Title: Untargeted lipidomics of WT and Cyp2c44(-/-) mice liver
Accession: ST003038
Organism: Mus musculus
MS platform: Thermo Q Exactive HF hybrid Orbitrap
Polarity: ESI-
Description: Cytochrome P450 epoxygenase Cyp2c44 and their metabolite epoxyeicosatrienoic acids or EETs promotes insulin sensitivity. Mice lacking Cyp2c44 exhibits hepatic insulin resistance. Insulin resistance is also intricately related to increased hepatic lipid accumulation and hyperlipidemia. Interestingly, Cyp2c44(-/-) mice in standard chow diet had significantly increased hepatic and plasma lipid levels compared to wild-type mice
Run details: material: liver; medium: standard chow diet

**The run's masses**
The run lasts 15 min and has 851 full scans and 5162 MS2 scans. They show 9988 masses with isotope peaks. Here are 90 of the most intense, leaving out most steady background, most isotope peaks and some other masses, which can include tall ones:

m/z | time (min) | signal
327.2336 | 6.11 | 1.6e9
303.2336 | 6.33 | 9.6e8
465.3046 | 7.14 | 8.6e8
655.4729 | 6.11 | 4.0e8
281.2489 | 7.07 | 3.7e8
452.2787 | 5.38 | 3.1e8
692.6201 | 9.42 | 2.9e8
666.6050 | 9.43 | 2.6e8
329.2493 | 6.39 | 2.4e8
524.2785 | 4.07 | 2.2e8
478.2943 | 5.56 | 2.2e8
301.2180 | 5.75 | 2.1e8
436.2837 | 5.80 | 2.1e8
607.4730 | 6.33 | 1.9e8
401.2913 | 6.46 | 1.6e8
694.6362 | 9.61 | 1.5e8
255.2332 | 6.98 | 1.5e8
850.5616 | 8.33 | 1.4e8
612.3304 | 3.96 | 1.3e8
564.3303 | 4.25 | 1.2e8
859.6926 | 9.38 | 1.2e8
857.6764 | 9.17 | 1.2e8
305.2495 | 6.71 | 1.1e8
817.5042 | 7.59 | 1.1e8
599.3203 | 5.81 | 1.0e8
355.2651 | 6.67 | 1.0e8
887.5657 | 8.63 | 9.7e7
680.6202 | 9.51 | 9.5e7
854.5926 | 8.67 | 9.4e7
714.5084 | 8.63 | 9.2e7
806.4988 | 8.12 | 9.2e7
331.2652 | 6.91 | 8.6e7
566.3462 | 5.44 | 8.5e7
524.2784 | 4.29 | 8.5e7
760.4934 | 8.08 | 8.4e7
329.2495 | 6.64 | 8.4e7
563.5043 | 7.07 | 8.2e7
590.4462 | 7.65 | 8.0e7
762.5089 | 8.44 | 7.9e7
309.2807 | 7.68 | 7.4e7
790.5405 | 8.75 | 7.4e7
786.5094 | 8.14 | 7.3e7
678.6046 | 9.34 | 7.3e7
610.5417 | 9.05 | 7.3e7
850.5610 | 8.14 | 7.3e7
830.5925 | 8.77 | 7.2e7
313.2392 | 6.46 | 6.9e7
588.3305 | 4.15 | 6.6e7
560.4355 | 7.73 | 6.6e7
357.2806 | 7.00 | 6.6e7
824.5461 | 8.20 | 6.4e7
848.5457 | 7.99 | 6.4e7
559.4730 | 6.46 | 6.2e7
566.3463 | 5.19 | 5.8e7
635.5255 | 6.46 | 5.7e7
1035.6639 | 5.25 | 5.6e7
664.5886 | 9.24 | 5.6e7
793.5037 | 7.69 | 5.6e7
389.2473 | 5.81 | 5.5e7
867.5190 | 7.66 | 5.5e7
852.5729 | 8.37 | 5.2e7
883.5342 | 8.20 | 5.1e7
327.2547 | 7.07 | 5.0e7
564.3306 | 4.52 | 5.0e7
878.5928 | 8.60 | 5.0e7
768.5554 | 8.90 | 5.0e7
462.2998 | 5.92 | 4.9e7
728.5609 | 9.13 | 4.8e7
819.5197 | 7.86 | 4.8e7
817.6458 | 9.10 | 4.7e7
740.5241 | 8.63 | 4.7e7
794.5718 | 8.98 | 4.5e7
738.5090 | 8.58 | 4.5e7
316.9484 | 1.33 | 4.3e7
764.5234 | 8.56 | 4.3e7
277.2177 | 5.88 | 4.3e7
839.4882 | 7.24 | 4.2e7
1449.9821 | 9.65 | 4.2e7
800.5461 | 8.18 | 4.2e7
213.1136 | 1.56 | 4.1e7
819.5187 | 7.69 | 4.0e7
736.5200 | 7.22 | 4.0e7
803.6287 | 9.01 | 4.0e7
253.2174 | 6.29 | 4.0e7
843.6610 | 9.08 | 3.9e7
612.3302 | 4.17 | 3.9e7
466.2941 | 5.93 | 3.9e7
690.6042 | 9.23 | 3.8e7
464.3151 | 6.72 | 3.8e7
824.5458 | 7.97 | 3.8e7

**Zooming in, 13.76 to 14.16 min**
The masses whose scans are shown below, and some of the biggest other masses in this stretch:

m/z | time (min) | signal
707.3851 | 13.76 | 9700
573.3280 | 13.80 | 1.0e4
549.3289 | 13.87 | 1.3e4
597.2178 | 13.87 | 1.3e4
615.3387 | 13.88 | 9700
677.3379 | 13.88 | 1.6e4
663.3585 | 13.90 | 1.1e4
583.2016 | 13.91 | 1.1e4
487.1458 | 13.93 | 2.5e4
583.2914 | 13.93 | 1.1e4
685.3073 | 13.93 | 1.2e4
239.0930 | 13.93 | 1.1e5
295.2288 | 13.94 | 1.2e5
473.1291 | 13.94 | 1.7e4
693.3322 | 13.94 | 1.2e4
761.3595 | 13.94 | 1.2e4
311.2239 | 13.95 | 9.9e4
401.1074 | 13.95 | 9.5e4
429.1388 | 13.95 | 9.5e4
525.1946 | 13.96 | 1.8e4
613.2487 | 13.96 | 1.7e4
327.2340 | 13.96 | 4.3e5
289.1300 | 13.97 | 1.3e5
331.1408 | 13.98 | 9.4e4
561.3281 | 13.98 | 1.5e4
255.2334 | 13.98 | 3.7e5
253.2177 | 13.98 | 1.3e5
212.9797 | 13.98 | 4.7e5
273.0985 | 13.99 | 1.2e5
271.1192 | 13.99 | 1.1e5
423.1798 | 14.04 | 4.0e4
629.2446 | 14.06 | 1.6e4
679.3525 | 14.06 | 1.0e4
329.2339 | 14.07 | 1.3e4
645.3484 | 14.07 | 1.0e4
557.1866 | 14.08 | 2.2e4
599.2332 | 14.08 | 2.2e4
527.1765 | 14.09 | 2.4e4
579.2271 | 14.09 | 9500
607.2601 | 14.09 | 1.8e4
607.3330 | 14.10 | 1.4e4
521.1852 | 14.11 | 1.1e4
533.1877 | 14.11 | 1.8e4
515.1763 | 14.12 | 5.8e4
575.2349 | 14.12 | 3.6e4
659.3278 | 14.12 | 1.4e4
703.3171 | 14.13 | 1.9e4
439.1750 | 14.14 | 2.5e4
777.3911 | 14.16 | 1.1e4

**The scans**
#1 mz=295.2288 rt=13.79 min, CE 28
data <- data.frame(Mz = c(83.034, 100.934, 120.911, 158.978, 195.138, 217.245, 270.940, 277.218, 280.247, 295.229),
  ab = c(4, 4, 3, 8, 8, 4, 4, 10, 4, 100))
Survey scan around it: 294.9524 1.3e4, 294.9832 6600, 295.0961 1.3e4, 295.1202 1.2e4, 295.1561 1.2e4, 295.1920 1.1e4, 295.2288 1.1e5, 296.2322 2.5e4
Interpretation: Composition C18H31O3-; not identified further.

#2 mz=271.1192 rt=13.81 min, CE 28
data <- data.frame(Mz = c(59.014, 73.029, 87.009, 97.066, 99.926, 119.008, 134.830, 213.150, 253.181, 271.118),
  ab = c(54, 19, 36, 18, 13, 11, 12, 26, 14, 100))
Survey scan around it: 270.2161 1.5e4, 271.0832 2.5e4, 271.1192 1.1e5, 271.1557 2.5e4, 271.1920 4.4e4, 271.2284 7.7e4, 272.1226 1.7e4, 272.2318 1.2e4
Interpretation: Composition C13H19O6-; not identified further. A better scan would help confirm this. (p = 0.98) The spectrum may be mixed.
Fragment ions: 59.014 C2H3O2- | 73.029 C3H5O2- loss of C10H14O4 | 87.009 C3H3O3- loss of C10H16O3 | 97.066 C6H9O- loss of C7H10O5 | 271.118 precursor

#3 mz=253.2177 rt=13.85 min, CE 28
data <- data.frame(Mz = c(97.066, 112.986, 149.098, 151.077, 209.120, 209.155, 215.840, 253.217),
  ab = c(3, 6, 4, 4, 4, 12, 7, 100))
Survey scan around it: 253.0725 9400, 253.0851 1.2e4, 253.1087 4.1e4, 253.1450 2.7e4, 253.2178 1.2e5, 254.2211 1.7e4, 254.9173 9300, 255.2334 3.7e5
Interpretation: A weak lead: FA 16:1, C16H30O2, [M-H]-.

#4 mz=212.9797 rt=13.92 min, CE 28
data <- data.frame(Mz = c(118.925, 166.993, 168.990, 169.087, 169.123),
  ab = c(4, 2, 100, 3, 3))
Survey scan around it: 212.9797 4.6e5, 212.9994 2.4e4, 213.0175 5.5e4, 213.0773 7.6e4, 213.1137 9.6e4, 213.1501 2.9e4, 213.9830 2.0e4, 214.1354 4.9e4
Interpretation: Tentatively PFBA, O=C(O)C(F)(F)C(F)(F)C(F)(F)F (C4HF7O2, [M-H]-). (p = 0.58). Likely class: Alkyl halides.
Fragment ions: 168.990 C3F7- loss of CO2
Ranked candidates for C4HF7O2 [M-H]-: PFBA, O=C(O)C(F)(F)C(F)(F)C(F)(F)F (58%) | none of these (42%)

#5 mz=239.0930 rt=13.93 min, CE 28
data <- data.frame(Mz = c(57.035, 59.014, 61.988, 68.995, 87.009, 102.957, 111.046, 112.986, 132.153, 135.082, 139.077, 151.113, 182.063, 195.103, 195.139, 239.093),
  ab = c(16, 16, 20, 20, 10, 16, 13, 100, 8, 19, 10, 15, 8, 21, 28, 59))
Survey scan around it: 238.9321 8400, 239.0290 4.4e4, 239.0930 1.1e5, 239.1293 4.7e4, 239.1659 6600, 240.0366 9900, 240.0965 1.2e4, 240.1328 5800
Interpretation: Composition C12H15O5-; not identified further. Another ion of the same compound would help confirm this. The spectrum may be mixed.

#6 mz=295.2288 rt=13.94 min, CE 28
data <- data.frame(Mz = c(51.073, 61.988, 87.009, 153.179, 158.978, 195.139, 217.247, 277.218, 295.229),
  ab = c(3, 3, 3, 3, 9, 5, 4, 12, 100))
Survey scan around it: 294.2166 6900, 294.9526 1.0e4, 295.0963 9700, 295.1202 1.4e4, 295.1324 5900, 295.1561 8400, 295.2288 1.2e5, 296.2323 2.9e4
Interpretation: Composition C18H31O3-; not identified further. A better scan would help confirm this.

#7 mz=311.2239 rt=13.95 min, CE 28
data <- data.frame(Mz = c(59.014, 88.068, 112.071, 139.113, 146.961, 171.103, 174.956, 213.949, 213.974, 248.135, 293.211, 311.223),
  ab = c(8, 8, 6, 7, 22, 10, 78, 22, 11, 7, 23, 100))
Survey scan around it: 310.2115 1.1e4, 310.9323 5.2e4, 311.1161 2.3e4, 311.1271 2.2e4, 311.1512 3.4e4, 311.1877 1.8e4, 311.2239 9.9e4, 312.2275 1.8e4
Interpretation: Low-mass fragments fit 171.103 C9H15O3-, 139.113 C9H15O-, 59.014 C2H3O2-. The spectrum may be mixed.

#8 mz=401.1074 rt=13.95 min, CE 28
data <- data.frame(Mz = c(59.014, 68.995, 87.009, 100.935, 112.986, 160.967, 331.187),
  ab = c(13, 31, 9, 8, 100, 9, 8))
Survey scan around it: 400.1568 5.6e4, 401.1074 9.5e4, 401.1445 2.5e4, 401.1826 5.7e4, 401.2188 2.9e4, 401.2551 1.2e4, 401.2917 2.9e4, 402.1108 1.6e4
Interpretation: Low-mass fragments fit 87.009 C3H3O3-, 59.014 C2H3O2-. The spectrum may be mixed.

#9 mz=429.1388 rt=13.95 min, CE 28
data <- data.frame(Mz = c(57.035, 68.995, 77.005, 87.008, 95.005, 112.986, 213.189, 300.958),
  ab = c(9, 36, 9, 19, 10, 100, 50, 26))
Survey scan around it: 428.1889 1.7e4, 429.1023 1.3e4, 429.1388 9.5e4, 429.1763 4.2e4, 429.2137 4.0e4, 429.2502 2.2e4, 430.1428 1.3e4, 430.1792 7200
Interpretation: Low-mass fragments fit 87.008 C3H3O3-, 57.035 C3H5O-. The spectrum may be mixed.

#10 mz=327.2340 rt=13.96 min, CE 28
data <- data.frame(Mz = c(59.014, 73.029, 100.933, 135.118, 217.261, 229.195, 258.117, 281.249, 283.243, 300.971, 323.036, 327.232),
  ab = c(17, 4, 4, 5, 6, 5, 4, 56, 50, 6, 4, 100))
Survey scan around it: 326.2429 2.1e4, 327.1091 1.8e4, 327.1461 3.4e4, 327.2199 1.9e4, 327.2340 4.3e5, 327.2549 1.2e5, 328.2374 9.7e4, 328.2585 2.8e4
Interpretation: Composition C22H31O2-; not identified further. May be an in-source fragment.

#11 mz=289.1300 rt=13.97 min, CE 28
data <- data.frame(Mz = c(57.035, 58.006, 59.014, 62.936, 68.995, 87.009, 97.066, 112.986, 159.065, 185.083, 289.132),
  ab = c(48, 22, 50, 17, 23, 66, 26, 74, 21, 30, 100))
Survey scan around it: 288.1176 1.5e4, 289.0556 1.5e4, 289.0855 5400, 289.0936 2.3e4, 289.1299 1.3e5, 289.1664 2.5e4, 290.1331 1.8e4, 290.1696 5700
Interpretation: Low-mass fragments fit 97.066 C6H9O-, 87.009 C3H3O3-, 59.014 C2H3O2-, 57.035 C3H5O-.

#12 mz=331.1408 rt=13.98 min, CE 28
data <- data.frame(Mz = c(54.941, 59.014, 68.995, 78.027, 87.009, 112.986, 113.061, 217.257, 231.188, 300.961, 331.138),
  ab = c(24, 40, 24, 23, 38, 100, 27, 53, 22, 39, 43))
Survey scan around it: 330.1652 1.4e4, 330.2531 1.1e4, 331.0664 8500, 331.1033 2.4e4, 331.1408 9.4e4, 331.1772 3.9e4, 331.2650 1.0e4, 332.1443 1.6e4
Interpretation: Low-mass fragments fit 87.009 C3H3O3-, 59.014 C2H3O2-. The spectrum may be mixed.

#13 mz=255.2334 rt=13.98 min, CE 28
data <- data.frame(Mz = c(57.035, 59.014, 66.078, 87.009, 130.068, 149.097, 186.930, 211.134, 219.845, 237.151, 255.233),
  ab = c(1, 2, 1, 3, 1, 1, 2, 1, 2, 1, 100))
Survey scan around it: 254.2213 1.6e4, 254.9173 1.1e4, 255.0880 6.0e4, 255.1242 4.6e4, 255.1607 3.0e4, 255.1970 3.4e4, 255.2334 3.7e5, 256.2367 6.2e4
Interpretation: Tentative composition C16H31O2-.

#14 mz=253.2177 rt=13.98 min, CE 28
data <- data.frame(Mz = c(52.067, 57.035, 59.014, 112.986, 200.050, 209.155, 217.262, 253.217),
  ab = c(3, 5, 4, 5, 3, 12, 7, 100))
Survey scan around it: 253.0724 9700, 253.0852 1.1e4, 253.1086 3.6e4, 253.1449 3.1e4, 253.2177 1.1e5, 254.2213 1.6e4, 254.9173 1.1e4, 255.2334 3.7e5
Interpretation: Composition C16H29O2-; not identified further. (p = 0.96).
Fragment ions: 57.035 C3H5O- loss of C13H24O | 59.014 C2H3O2- loss of C14H26 | 209.155 C13H21O2- loss of C3H8 | 253.217 precursor

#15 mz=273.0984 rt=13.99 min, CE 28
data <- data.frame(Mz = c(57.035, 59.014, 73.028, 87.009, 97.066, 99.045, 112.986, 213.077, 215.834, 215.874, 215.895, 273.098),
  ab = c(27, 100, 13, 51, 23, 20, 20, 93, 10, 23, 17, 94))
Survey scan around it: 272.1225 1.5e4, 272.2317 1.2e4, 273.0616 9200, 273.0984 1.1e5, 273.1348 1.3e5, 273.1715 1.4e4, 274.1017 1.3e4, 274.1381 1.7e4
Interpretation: Composition C12H17O7-; not identified further. (p = 0.99).
Fragment ions: 57.035 C3H5O- | 59.014 C2H3O2- | 87.009 C3H3O3- loss of C9H14O4 | 97.066 C6H9O- loss of C6H8O6 | 99.045 C5H7O2- loss of C7H10O5 | 213.077 C10H13O5- loss of C2H4O2 | 273.098 precursor

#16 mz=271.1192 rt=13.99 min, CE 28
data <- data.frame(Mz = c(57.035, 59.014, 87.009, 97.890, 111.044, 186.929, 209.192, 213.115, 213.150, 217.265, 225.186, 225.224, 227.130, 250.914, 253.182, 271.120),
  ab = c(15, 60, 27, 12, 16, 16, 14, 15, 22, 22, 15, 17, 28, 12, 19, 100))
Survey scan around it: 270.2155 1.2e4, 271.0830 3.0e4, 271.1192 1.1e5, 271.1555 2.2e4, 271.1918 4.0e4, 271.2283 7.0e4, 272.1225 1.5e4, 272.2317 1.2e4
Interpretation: Composition C13H19O6-; not identified further. A better scan would help confirm this. The spectrum may be mixed.

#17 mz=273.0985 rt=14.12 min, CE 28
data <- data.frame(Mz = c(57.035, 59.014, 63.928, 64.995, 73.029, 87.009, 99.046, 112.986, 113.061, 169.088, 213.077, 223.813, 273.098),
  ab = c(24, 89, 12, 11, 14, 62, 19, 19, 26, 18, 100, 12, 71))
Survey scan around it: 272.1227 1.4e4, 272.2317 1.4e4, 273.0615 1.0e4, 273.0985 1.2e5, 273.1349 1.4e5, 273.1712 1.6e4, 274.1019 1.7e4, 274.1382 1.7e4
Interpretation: Composition C12H17O7-; not identified further. (p = 0.99).
Fragment ions: 57.035 C3H5O- | 59.014 C2H3O2- | 73.029 C3H5O2- | 87.009 C3H3O3- loss of C9H14O4 | 99.046 C5H7O2- loss of C7H10O5 | 113.061 C6H9O2- loss of C6H8O5 | 213.077 C10H13O5- loss of C2H4O2 | 273.098 precursor

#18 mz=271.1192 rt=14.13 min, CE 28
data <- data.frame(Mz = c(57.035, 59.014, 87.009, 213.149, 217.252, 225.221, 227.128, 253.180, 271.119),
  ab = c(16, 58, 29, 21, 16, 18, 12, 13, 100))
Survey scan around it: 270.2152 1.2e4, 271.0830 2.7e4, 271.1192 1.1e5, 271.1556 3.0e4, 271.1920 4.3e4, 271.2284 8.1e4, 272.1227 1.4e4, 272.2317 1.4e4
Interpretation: Composition C13H19O6-; not identified further. (p = 0.98).
Fragment ions: 57.035 C3H5O- | 59.014 C2H3O2- | 87.009 C3H3O3- loss of C10H16O3 | 271.119 precursor

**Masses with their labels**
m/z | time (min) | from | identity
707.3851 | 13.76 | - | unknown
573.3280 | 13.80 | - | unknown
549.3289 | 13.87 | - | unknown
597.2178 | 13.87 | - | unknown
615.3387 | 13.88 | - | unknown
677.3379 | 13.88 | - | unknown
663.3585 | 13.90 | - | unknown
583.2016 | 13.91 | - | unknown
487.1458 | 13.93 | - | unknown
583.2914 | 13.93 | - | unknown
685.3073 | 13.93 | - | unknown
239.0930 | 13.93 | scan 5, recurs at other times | probably C12H15O5- (the spectrum may be mixed) (perhaps background, or a peak's tail)
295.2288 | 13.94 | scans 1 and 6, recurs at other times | probably C18H31O3- (perhaps background, or a peak's tail)
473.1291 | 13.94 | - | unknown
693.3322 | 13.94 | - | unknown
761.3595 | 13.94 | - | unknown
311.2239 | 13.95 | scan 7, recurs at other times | unknown (perhaps background, or a peak's tail)
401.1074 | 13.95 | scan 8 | unknown
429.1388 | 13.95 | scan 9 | unknown
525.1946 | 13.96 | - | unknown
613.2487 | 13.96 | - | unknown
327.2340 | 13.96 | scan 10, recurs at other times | probably C22H31O2- (perhaps background, or a peak's tail)
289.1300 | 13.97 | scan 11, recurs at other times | unknown (perhaps background, or a peak's tail)
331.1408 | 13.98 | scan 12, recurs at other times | unknown (perhaps background, or a peak's tail)
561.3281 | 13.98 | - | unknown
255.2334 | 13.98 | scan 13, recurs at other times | tentatively C16H31O2- (perhaps background, or a peak's tail)
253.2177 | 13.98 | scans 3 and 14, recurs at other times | tentatively FA 16:1, C16H30O2 [M-H]- (perhaps background, or a peak's tail)
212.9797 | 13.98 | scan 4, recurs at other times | tentatively PFBA, C4HF7O2 [M-H]-, usually a lab contaminant (perhaps background, or a peak's tail)
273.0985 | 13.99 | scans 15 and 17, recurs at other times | C12H17O7- (perhaps background, or a peak's tail)
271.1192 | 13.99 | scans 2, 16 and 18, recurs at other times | probably C13H19O6- (the spectrum may be mixed) (perhaps background, or a peak's tail)
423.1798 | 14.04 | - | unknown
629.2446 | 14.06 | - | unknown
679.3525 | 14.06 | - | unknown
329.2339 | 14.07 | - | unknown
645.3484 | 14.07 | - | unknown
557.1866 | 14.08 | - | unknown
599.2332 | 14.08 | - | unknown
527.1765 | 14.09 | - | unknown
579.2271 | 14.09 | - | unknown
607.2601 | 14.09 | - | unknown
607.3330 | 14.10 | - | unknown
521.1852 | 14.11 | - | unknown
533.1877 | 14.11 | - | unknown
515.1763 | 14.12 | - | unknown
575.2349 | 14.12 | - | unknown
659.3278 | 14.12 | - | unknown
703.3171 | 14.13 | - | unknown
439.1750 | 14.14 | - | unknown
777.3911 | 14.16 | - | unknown